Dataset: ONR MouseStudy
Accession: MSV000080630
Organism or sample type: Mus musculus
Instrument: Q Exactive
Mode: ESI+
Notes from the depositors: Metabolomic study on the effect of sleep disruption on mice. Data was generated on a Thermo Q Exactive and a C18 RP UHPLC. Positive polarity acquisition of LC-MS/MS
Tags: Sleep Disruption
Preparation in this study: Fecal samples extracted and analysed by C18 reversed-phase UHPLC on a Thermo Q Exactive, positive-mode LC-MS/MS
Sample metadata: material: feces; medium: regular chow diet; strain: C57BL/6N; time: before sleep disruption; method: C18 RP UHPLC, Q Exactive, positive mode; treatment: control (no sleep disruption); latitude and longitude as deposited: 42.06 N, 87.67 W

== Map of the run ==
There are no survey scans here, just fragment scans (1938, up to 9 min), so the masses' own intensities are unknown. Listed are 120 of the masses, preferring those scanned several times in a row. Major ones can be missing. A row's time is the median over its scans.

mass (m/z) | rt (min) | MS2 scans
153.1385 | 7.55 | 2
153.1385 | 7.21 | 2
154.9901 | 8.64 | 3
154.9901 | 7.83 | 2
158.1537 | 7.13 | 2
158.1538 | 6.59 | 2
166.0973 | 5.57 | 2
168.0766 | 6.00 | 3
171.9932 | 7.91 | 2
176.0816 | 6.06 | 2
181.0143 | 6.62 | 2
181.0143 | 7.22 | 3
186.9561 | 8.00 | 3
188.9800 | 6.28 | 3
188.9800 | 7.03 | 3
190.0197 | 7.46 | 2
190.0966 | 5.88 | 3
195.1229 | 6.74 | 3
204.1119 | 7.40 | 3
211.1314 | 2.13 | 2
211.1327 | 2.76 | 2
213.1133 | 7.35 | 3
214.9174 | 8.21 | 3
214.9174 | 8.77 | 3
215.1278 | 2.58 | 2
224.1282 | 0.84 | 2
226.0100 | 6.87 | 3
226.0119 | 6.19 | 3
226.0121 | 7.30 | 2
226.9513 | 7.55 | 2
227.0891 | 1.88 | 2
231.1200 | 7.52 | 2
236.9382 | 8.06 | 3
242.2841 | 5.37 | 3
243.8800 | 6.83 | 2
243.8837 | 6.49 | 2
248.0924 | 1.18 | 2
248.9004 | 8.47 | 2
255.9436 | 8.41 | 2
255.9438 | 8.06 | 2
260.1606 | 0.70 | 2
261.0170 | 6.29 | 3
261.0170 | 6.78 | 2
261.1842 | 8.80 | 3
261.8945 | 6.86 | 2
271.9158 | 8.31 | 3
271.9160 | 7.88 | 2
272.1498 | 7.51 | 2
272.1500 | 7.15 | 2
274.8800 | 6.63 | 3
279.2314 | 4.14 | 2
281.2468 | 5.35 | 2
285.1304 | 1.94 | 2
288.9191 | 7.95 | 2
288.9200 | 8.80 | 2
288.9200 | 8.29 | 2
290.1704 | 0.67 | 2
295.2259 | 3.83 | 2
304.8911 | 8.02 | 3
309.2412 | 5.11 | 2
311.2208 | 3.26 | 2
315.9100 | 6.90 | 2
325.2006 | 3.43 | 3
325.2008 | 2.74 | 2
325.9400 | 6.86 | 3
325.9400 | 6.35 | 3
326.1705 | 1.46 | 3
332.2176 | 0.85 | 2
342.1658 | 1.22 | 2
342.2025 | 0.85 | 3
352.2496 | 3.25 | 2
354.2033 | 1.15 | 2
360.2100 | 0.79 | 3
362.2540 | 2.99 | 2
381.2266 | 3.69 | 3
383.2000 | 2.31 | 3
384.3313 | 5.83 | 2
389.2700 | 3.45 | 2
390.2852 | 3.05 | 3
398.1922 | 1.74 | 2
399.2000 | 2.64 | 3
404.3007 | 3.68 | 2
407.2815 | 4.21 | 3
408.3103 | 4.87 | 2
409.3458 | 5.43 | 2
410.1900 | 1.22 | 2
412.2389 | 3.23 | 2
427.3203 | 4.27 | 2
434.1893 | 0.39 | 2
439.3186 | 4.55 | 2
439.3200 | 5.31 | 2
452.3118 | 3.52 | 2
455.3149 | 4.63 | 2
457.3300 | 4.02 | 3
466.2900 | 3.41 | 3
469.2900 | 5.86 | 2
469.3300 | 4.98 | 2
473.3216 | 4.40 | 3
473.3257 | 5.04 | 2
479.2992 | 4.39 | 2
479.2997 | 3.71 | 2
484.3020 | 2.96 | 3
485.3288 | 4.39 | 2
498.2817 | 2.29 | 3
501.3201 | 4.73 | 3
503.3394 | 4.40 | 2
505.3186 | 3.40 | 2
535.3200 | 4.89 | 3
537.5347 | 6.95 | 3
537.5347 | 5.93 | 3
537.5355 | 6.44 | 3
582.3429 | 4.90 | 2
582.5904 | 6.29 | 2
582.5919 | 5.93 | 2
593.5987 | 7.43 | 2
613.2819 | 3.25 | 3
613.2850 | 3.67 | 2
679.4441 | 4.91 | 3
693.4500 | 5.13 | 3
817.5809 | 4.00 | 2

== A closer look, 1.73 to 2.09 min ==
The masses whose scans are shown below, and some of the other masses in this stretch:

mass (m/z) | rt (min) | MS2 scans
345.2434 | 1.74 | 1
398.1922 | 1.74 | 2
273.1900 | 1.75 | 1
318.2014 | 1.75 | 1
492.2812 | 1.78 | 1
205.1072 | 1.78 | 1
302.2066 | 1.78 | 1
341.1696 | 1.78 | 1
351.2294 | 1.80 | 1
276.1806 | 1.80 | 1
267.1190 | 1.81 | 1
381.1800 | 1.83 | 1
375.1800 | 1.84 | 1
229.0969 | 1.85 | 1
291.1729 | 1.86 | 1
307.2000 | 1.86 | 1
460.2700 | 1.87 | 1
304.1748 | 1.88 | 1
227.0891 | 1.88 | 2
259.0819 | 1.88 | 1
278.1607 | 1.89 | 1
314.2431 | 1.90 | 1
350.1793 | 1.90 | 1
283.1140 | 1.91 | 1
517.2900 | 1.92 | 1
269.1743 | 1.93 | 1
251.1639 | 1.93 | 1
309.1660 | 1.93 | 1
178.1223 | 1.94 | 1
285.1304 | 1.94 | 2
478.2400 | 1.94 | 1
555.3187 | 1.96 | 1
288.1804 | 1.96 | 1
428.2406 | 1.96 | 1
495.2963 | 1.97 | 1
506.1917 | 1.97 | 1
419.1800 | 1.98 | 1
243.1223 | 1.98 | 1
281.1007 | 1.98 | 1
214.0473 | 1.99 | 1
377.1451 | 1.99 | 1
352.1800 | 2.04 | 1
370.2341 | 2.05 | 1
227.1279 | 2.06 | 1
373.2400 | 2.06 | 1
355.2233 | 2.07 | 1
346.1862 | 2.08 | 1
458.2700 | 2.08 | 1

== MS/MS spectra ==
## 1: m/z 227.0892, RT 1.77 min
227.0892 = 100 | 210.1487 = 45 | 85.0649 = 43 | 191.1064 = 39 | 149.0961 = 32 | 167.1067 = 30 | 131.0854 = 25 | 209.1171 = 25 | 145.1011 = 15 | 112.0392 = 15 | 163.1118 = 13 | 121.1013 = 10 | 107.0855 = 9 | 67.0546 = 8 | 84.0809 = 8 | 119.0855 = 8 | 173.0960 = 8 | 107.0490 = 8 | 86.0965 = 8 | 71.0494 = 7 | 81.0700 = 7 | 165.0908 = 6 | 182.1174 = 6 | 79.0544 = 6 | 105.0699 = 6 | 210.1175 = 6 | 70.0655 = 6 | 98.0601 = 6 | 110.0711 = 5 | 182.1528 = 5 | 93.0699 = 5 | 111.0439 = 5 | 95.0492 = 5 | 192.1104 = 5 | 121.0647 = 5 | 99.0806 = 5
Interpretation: Fragments with one fitting formula: 84.0809 C5H10N+, 81.0700 C6H9+, 71.0494 C4H7O+, 70.0655 C4H8N+, 67.0546 C5H7+. Commonly read as 84.0809 (lysine or pipecolate immonium), though other structures fit. No confident formula. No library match.

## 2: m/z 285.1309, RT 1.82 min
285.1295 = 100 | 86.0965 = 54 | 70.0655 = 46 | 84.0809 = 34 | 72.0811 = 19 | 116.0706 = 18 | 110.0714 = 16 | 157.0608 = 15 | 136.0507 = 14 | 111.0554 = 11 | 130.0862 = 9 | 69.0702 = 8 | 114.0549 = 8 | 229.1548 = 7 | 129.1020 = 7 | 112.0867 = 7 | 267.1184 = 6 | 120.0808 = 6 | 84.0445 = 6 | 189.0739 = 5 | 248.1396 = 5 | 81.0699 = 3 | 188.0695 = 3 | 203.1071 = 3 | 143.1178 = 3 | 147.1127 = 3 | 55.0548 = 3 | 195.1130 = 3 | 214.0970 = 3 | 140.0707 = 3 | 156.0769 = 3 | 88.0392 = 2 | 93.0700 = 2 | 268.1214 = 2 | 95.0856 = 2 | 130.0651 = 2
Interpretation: Fragments with one fitting formula: 120.0808 C8H10N+, 116.0706 C5H10NO2+, 114.0549 C5H8NO2+, 112.0867 C5H10N3+, 111.0554 C5H7N2O+, 86.0965 C5H12N+, 84.0809 C5H10N+, 84.0445 C4H6NO+, 81.0699 C6H9+, 72.0811 C4H10N+, 70.0655 C4H8N+, 69.0702 C5H9+. Commonly read as 86.0965 (leucine or isoleucine immonium), 84.0809 (lysine or pipecolate immonium), 70.0655 (proline immonium), though other structures fit. Tentative formulas, best first: C10H17N6O4+, score 0.48. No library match.

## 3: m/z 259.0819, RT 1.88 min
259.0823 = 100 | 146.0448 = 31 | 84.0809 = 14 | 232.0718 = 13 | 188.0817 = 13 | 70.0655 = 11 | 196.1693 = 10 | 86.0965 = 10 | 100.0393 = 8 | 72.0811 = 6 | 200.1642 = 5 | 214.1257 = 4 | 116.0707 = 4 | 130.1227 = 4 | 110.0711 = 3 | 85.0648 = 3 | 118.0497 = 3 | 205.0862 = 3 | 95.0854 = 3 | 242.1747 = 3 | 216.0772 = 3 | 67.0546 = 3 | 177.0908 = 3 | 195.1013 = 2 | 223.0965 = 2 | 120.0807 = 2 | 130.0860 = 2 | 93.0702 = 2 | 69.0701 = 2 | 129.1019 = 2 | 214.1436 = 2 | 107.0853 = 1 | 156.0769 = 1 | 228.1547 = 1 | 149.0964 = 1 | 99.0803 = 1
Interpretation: Ion formula probably C12H11N4O3+. This scan alone may not settle the call.

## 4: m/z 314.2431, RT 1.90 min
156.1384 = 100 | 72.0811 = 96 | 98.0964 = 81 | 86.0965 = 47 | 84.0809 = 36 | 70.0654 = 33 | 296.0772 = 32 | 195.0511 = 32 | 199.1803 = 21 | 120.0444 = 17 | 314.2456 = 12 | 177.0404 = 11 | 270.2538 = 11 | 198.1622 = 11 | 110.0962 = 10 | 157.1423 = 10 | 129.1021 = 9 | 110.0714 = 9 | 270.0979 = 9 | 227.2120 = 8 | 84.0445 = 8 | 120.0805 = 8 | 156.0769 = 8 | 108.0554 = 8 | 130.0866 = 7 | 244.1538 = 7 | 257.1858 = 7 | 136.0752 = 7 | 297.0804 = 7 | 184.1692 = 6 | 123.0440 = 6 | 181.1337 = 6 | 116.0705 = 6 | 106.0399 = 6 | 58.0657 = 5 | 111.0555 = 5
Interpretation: Ion formula probably C16H32N3O3+.
Fragment ions:
58.0657 C3H8N+
70.0654 C4H8N+
72.0811 C4H10N+
84.0445 C4H6NO+
84.0809 C5H10N+
86.0965 C5H12N+
98.0964 C6H12N+
106.0399 C5H4N3+
108.0554 C5H6N3+
110.0714 C5H8N3+
110.0962 C7H12N+
111.0555 C5H7N2O+
116.0705 C5H10NO2+
120.0444 C7H6NO+
120.0805 C8H10N+
123.0440 C7H7O2+
129.1021 C6H13N2O+
130.0866 C6H12NO2+
136.0752 C8H10NO+
156.0769 C6H10N3O2+
156.1384 C9H18NO+
181.1337 C10H17N2O+
184.1692 C11H22NO+
199.1803 C11H23N2O+
227.2120 C13H27N2O+ (loss of C3H5NO2)
257.1858 C13H25N2O3+ (loss of C3H7N)
270.2538 C15H32N3O+ (loss of CO2)
314.2456 C16H32N3O3+ precursor

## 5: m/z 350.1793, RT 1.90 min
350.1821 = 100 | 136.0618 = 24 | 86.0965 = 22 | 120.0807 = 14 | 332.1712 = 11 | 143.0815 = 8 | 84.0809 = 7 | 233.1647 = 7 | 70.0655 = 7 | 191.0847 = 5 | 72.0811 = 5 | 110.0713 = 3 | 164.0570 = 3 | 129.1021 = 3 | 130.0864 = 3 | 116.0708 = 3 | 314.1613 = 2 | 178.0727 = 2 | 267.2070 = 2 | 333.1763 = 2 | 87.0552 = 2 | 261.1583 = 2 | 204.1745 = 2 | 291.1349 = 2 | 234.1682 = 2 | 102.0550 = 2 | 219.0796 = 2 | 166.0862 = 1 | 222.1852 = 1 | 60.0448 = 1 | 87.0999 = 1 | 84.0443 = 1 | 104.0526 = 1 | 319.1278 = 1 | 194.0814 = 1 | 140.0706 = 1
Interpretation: Fragments with one fitting formula: 143.0815 C6H11N2O2+, 120.0807 C8H10N+, 116.0708 C5H10NO2+, 102.0550 C4H8NO2+, 87.0552 C3H7N2O+, 86.0965 C5H12N+, 84.0809 C5H10N+, 84.0443 C4H6NO+, 72.0811 C4H10N+, 70.0655 C4H8N+, 60.0448 C2H6NO+. Commonly read as 120.0807 (phenylalanine immonium), 86.0965 (leucine or isoleucine immonium), 84.0809 (lysine or pipecolate immonium), though other structures fit. No confident formula. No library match.

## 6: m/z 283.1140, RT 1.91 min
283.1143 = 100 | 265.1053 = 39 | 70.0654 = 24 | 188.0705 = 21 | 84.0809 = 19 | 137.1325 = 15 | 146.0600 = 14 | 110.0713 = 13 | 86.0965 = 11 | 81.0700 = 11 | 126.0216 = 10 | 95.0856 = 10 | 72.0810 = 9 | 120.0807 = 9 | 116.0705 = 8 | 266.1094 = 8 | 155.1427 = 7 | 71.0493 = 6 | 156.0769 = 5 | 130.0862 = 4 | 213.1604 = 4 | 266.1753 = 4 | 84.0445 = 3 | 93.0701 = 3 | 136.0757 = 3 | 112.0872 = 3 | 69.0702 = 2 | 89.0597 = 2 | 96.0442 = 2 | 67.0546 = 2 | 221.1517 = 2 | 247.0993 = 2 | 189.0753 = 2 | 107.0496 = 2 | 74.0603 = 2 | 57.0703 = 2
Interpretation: Fragments with one fitting formula: 116.0705 C5H10NO2+, 95.0856 C7H11+, 93.0701 C7H9+, 89.0597 C4H9O2+, 84.0445 C4H6NO+, 81.0700 C6H9+, 72.0810 C4H10N+, 70.0654 C4H8N+, 69.0702 C5H9+. Commonly read as 70.0654 (proline immonium), though other structures fit. No confident formula. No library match.

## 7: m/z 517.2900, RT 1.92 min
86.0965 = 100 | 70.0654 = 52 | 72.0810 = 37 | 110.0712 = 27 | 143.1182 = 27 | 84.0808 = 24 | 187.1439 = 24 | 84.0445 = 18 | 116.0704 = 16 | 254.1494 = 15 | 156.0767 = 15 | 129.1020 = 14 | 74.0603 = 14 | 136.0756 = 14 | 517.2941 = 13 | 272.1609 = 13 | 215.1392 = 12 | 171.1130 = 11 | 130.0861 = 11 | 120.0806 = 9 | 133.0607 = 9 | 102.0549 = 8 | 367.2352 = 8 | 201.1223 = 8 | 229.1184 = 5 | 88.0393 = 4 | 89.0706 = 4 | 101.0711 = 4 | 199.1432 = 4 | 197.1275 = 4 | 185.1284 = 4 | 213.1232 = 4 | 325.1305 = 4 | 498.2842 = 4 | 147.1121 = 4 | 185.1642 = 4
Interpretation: Fragments with one fitting formula: 143.1182 C7H15N2O+, 120.0806 C8H10N+, 116.0704 C5H10NO2+, 102.0549 C4H8NO2+, 86.0965 C5H12N+, 84.0808 C5H10N+, 84.0445 C4H6NO+, 74.0603 C3H8NO+, 72.0810 C4H10N+, 70.0654 C4H8N+. Commonly read as 86.0965 (leucine or isoleucine immonium), 84.0808 (lysine or pipecolate immonium), 84.0445 (glutamate or glutamine fragment), though other structures fit. No confident formula. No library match.

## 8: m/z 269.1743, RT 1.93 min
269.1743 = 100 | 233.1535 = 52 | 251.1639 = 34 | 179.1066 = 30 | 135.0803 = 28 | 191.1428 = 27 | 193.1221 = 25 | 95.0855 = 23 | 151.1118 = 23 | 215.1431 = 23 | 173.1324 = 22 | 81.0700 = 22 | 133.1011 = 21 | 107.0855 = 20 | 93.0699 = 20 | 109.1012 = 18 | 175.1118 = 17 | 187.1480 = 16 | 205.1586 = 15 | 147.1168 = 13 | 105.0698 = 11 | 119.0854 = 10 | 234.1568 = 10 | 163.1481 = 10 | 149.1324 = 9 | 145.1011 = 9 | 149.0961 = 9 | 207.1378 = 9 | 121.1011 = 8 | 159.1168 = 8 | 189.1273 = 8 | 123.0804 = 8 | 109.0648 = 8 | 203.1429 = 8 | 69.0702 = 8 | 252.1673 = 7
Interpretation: Level 3: related to the [M+H-H2O]+ ion of Dihydroartemisinin, CC1CCC2C(C)C(O)OC3OC4(C)CCC1C32OO4, with +H2 (+2.0157 Da). That gives C15H25O4+. Treat the relationship as a lead only.
Fragment ions:
69.0702 C5H9+
81.0700 C6H9+
93.0699 C7H9+
95.0855 C7H11+
105.0698 C8H9+
107.0855 C8H11+
109.0648 C7H9O+
109.1012 C8H13+
119.0854 C9H11+
123.0804 C8H11O+
135.0803 C9H11O+
145.1011 C11H13+
147.1168 C11H15+
149.0961 C10H13O+
149.1324 C11H17+
151.1118 C10H15O+
159.1168 C12H15+
163.1481 C12H19+
173.1324 C13H17+
175.1118 C12H15O+
187.1480 C14H19+
189.1273 C13H17O+
191.1428 C13H19O+ (loss of C2H6O3)
193.1221 C12H17O2+ (loss of C3H8O2)
203.1429 C14H19O+
205.1586 C14H21O+ (loss of CH2O2 + H2O)
207.1378 C13H19O2+ (loss of C2H6O2)
215.1431 C15H19O+ (loss of 3 H2O)
233.1535 C15H21O2+ (loss of 2 H2O)
251.1639 C15H23O3+ (loss of H2O)
269.1743 C15H25O4+ precursor

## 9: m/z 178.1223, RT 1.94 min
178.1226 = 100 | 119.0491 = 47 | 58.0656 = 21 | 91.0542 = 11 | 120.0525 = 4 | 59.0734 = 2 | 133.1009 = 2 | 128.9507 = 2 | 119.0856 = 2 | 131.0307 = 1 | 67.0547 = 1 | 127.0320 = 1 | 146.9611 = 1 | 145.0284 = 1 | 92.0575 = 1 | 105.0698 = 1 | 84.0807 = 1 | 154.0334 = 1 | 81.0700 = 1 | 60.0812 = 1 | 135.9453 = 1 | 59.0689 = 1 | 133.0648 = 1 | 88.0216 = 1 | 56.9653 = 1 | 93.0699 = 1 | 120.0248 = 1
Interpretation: Composition C11H16NO+; not identified further.
Ranked candidates for C11H16NO [M]+:
34% (3-formylphenyl)methyl-trimethylazanium, C[N+](C)(C)Cc1cccc(C=O)c1
27% (2-formylphenyl)methyl-trimethylazanium, C[N+](C)(C)Cc1ccccc1C=O
16% trimethyl(phenacyl)azanium, C[N+](C)(C)CC(=O)c1ccccc1
4% (4-formylphenyl)methyl-trimethylazanium, C[N+](C)(C)Cc1ccc(C=O)cc1
19% other
Fragment ions:
58.0656 C3H8N+
91.0542 C7H7+ (loss of C4H9NO)
119.0491 C8H7O+ (loss of C3H9N)
178.1226 C11H16NO+ precursor

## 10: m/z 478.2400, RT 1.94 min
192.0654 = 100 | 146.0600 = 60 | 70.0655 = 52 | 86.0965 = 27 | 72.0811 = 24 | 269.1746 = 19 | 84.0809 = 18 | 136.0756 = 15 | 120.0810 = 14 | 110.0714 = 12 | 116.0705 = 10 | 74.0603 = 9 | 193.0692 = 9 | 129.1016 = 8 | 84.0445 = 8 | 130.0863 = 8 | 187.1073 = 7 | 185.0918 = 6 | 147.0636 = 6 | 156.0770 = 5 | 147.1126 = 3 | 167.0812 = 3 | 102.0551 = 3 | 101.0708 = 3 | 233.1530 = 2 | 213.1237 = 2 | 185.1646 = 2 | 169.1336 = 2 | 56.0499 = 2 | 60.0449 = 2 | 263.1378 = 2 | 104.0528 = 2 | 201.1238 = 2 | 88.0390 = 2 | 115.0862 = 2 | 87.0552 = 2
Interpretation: Ion formula probably C25H36NO8+.
Fragment ions:
70.0655 C4H8N+
72.0811 C4H10N+
74.0603 C3H8NO+
84.0445 C4H6NO+
84.0809 C5H10N+
86.0965 C5H12N+
116.0705 C5H10NO2+
120.0810 C8H10N+
130.0863 C6H12NO2+
136.0756 C8H10NO+
146.0600 C9H8NO+
192.0654 C10H10NO3+
269.1746 C15H25O4+

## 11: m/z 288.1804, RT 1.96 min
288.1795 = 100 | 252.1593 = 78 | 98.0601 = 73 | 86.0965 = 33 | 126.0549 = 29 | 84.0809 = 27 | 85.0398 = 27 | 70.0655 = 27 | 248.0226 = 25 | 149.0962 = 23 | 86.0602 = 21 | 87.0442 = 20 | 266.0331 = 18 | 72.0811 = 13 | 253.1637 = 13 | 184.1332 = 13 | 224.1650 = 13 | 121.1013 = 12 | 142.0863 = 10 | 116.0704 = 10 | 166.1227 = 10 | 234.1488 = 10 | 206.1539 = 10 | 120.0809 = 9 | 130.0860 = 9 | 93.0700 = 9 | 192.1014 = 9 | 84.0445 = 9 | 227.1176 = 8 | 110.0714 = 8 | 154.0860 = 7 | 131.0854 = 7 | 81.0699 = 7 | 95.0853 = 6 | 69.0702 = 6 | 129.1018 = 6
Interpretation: Ion C14H26NO5+, likely [M+H]+ of C14H25NO5; structure open.
Fragment ions:
69.0702 C5H9+
70.0655 C4H8N+
72.0811 C4H10N+
81.0699 C6H9+
84.0445 C4H6NO+
84.0809 C5H10N+
86.0602 C4H8NO+
86.0965 C5H12N+
87.0442 C4H7O2+
93.0700 C7H9+
95.0853 C7H11+
98.0601 C5H8NO+
116.0704 C5H10NO2+
120.0809 C8H10N+
126.0549 C6H8NO2+
130.0860 C6H12NO2+
131.0854 C10H11+
142.0863 C7H12NO2+
149.0962 C10H13O+
154.0860 C8H12NO2+
166.1227 C10H16NO+
184.1332 C10H18NO2+
192.1014 C11H14NO2+
206.1539 C13H20NO+
224.1650 C13H22NO2+ (loss of CH2O2 + H2O)
234.1488 C14H20NO2+ (loss of 3 H2O)
252.1593 C14H22NO3+ (loss of 2 H2O)
288.1795 C14H26NO5+ precursor

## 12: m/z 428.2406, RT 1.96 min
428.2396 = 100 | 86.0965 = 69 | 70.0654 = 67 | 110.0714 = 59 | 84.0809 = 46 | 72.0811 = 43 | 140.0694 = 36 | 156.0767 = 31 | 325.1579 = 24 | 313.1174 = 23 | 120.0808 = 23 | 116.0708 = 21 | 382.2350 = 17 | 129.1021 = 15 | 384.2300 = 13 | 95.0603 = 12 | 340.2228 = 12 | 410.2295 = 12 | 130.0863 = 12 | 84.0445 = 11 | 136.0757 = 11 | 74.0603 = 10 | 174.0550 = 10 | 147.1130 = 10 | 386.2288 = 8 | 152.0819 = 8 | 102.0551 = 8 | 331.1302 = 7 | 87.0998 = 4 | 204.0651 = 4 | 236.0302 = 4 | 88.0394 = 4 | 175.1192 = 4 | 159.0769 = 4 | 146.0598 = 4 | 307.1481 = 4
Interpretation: Mass differences fit H2O to 410.2295, C2H2O to 386.2288, CH2O2 to 382.2350. Fragments with one fitting formula: 120.0808 C8H10N+, 116.0708 C5H10NO2+, 102.0551 C4H8NO2+, 95.0603 C5H7N2+, 88.0394 C3H6NO2+, 86.0965 C5H12N+, 84.0809 C5H10N+, 84.0445 C4H6NO+, 74.0603 C3H8NO+, 72.0811 C4H10N+, 70.0654 C4H8N+. Commonly read as 120.0808 (phenylalanine immonium), 86.0965 (leucine or isoleucine immonium), 84.0809 (lysine or pipecolate immonium), though other structures fit. No confident formula. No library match.

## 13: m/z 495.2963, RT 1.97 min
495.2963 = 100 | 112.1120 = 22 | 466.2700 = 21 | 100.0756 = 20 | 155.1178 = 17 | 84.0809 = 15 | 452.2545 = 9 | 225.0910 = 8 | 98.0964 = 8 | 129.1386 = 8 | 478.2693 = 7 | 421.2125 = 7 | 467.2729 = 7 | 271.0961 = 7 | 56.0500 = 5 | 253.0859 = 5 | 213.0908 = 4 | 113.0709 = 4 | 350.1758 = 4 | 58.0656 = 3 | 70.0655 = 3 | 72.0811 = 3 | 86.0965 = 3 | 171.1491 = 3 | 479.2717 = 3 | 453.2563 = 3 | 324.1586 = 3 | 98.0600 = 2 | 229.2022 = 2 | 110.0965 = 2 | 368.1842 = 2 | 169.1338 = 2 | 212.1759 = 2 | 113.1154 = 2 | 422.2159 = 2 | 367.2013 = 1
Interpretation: Ion C28H39N4O4+, likely [M+H]+ of C28H38N4O4; structure open. Class: Macrolactams.
Ranked candidates for C28H38N4O4 [M+H]+:
18% O=C1CC2NCCCNCCCCN(CCCN1)C(=O)CCc1ccc(O)c(c1)Oc1ccc2cc1 (in silico)
82% other
Fragment ions:
56.0500 C3H6N+
58.0656 C3H8N+
70.0655 C4H8N+
72.0811 C4H10N+
84.0809 C5H10N+
86.0965 C5H12N+
98.0600 C5H8NO+
98.0964 C6H12N+
100.0756 C5H10NO+
110.0965 C7H12N+
112.1120 C7H14N+
113.0709 C5H9N2O+
129.1386 C7H17N2+
155.1178 C8H15N2O+
169.1338 C9H17N2O+
171.1491 C9H19N2O+
212.1759 C11H22N3O+
213.0908 C14H13O2+
225.0910 C15H13O2+
229.2022 C11H25N4O+
253.0859 C16H13O3+
271.0961 C16H15O4+
324.1586 C20H22NO3+
350.1758 C22H24NO3+
367.2013 C22H27N2O3+
421.2125 C25H29N2O4+ (loss of C3H10N2)
452.2545 C26H34N3O4+ (loss of C2H5N)
466.2700 C27H36N3O4+ (loss of CH3N)
478.2693 C28H36N3O4+ (loss of NH3)
495.2963 C28H39N4O4+ precursor

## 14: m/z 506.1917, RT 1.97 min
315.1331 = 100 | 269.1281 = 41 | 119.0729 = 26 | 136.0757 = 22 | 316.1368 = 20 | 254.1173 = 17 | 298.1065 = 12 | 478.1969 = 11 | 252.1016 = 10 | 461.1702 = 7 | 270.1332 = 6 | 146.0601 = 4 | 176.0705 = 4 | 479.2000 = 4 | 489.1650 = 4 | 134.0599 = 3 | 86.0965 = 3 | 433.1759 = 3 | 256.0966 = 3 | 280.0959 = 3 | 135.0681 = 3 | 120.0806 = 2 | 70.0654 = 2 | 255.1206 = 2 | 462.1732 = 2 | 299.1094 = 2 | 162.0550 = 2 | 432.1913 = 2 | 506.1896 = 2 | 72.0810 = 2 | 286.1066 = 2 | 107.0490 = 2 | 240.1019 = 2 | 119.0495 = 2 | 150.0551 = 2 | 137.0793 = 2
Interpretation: Ion C27H28N3O7+, likely [M+H]+ of C27H27N3O7; structure open. Class: Carboxylic acids and derivatives.
Ranked candidates for C27H27N3O7 [M+H]+:
14% NC1Cc2ccc(O)c(c2)Oc2ccc(cc2)CC(C(=O)O)NC(=O)C(Cc2ccc(O)cc2)NC1=O (in silico)
3% NC1Cc2ccc(cc2)Oc2cc(ccc2O)CC(C(=O)O)N=C(O)C(Cc2ccc(O)cc2)N=C1O (in silico)
83% other
Fragment ions:
119.0729 C8H9N+•
136.0757 C8H10NO+
146.0601 C9H8NO+
252.1016 C16H14NO2+
254.1173 C16H16NO2+
269.1281 C16H17N2O2+
298.1065 C17H16NO4+
315.1331 C17H19N2O4+
461.1702 C26H25N2O6+ (loss of CH3NO)
478.1969 C26H28N3O6+ (loss of CO)
506.1896 C27H28N3O7+ precursor

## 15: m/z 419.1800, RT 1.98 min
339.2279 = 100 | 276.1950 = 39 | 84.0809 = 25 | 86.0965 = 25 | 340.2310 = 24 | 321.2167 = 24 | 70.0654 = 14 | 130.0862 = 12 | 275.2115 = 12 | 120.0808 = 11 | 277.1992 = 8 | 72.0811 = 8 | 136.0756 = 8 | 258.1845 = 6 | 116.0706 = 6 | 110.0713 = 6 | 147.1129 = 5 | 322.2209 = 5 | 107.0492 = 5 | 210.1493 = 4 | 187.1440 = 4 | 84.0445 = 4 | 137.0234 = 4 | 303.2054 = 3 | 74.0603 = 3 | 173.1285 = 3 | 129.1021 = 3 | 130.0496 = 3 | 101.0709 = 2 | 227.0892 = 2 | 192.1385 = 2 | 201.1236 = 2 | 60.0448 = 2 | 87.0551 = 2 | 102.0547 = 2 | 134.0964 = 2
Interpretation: Fragments with one fitting formula: 120.0808 C8H10N+, 116.0706 C5H10NO2+, 86.0965 C5H12N+, 84.0809 C5H10N+, 72.0811 C4H10N+, 70.0654 C4H8N+. Commonly read as 86.0965 (leucine or isoleucine immonium), 84.0809 (lysine or pipecolate immonium), though other structures fit. No confident formula. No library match.

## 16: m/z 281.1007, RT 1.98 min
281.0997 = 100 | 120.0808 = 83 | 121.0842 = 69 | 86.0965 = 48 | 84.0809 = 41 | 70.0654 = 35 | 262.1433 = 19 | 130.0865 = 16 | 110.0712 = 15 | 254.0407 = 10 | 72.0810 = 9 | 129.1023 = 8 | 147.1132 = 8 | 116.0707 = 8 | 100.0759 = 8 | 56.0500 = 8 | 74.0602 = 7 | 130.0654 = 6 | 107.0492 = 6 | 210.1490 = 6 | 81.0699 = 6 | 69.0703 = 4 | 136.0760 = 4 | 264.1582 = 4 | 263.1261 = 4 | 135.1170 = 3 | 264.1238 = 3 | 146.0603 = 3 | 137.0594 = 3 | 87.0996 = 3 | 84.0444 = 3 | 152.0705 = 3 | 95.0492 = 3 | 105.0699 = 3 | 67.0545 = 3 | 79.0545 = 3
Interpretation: Ion formula probably C10H13N6O4+. This spectrum alone may not be enough to confirm it.
Ranked candidates for C10H12N6O4 [M+H]+:
39% 3-hydroxy-2-(7H-purin-6-ylcarbamoylamino)butanoic acid, CC(O)C(NC(=O)Nc1ncnc2nc[nH]c12)C(=O)O
61% other
Fragment ions:
56.0500 C3H6N+
69.0703 C5H9+
70.0654 C4H8N+
72.0810 C4H10N+
74.0602 C3H8NO+
81.0699 C6H9+
84.0809 C5H10N+
100.0759 C5H10NO+
110.0712 C5H8N3+
116.0707 C5H10NO2+
281.0997 C10H13N6O4+ precursor

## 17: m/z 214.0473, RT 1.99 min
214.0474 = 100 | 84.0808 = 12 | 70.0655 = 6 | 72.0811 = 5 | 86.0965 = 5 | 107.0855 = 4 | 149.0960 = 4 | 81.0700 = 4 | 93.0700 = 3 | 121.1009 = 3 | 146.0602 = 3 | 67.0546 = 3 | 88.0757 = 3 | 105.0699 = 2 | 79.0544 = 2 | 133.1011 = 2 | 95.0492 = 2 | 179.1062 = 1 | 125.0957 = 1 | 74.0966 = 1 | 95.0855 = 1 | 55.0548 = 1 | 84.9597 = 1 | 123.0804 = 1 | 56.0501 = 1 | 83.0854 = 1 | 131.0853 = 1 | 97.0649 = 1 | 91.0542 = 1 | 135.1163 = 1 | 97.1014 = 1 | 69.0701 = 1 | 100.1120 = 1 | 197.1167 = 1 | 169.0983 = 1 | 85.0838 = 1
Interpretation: Ion formula probably C10H9NNaO3+.

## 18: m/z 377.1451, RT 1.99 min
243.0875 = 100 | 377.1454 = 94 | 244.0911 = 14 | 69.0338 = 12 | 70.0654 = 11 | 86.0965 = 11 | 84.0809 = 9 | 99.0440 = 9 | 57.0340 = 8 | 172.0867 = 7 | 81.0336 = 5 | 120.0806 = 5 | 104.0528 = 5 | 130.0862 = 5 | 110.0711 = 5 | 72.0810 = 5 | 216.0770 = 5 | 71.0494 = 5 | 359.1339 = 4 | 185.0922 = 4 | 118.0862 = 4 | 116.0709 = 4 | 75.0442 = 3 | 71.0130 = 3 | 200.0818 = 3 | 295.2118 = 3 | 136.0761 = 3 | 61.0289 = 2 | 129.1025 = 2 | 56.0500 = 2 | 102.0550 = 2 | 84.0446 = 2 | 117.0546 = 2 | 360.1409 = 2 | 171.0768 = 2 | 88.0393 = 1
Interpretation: Tentative: Riboflavin (C17H20N4O6, [M+H]+), Cc1cc2nc3c(O)nc(=O)nc-3n(CC(O)C(O)C(O)CO)c2cc1C, or a close isomer.
Fragment ions:
57.0340 C3H5O+
61.0289 C2H5O2+
69.0338 C4H5O+
71.0130 C3H3O2+
71.0494 C4H7O+
75.0442 C3H7O2+
81.0336 C5H5O+
99.0440 C5H7O2+
117.0546 C5H9O3+
172.0867 C10H10N3+
200.0818 C11H10N3O+
216.0770 C11H10N3O2+
359.1339 C17H19N4O5+ (loss of H2O)
377.1454 C17H21N4O6+ precursor

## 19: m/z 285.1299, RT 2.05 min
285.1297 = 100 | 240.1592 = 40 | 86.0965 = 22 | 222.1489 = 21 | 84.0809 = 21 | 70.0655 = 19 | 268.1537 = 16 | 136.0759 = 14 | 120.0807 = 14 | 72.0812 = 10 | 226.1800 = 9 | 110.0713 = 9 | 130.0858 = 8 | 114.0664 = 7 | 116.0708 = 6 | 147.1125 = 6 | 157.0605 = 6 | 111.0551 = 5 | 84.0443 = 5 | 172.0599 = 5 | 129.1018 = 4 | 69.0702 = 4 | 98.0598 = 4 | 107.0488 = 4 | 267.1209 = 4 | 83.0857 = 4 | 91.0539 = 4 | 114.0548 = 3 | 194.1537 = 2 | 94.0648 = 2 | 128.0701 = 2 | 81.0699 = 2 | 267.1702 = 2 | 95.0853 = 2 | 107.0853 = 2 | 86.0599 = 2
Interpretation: Fragments with one fitting formula: 147.1125 C6H15N2O2+, 116.0708 C5H10NO2+, 95.0853 C7H11+, 94.0648 C6H8N+, 91.0539 C7H7+, 84.0809 C5H10N+, 84.0443 C4H6NO+, 83.0857 C6H11+, 81.0699 C6H9+, 72.0812 C4H10N+, 70.0655 C4H8N+, 69.0702 C5H9+. Commonly read as 84.0809 (lysine or pipecolate immonium), 70.0655 (proline immonium), though other structures fit. No confident formula. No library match.

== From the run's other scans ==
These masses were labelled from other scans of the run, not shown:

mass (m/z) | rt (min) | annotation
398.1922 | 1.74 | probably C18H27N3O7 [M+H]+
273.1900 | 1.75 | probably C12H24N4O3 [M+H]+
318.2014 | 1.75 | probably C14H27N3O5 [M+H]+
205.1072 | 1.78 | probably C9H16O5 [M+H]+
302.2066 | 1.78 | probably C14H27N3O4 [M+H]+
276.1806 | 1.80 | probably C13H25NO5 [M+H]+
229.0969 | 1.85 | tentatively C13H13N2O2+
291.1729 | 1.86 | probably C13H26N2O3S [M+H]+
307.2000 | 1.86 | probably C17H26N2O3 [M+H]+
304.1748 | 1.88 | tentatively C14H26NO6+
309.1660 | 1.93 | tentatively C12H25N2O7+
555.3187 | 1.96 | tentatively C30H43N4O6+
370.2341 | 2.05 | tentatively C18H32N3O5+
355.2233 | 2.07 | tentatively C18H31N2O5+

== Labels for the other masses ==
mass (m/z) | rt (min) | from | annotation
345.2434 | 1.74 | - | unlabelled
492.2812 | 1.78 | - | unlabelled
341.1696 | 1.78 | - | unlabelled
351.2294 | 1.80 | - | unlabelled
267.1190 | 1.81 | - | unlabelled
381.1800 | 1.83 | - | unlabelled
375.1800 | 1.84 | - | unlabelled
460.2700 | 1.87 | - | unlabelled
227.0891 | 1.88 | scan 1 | unlabelled
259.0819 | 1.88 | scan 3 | tentatively C12H11N4O3+
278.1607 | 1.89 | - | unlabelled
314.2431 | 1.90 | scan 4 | tentatively C16H32N3O3+
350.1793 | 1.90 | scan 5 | unlabelled
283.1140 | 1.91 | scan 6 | unlabelled
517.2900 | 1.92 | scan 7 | unlabelled
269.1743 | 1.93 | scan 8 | C15H25O4+
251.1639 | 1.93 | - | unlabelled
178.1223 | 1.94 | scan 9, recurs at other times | C11H16NO+ (perhaps background, or a peak's tail)
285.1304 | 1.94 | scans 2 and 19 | unlabelled
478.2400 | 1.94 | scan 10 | tentatively C25H36NO8+
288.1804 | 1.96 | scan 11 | probably C14H25NO5 [M+H]+
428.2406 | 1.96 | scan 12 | unlabelled
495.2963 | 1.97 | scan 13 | probably C28H38N4O4 [M+H]+
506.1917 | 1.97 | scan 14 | probably C27H27N3O7 [M+H]+
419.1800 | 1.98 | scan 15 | unlabelled
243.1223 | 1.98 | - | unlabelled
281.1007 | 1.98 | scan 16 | tentatively C10H13N6O4+
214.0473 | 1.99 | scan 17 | tentatively C10H9NNaO3+
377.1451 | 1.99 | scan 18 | tentatively Riboflavin or an isomer, C17H20N4O6 [M+H]+
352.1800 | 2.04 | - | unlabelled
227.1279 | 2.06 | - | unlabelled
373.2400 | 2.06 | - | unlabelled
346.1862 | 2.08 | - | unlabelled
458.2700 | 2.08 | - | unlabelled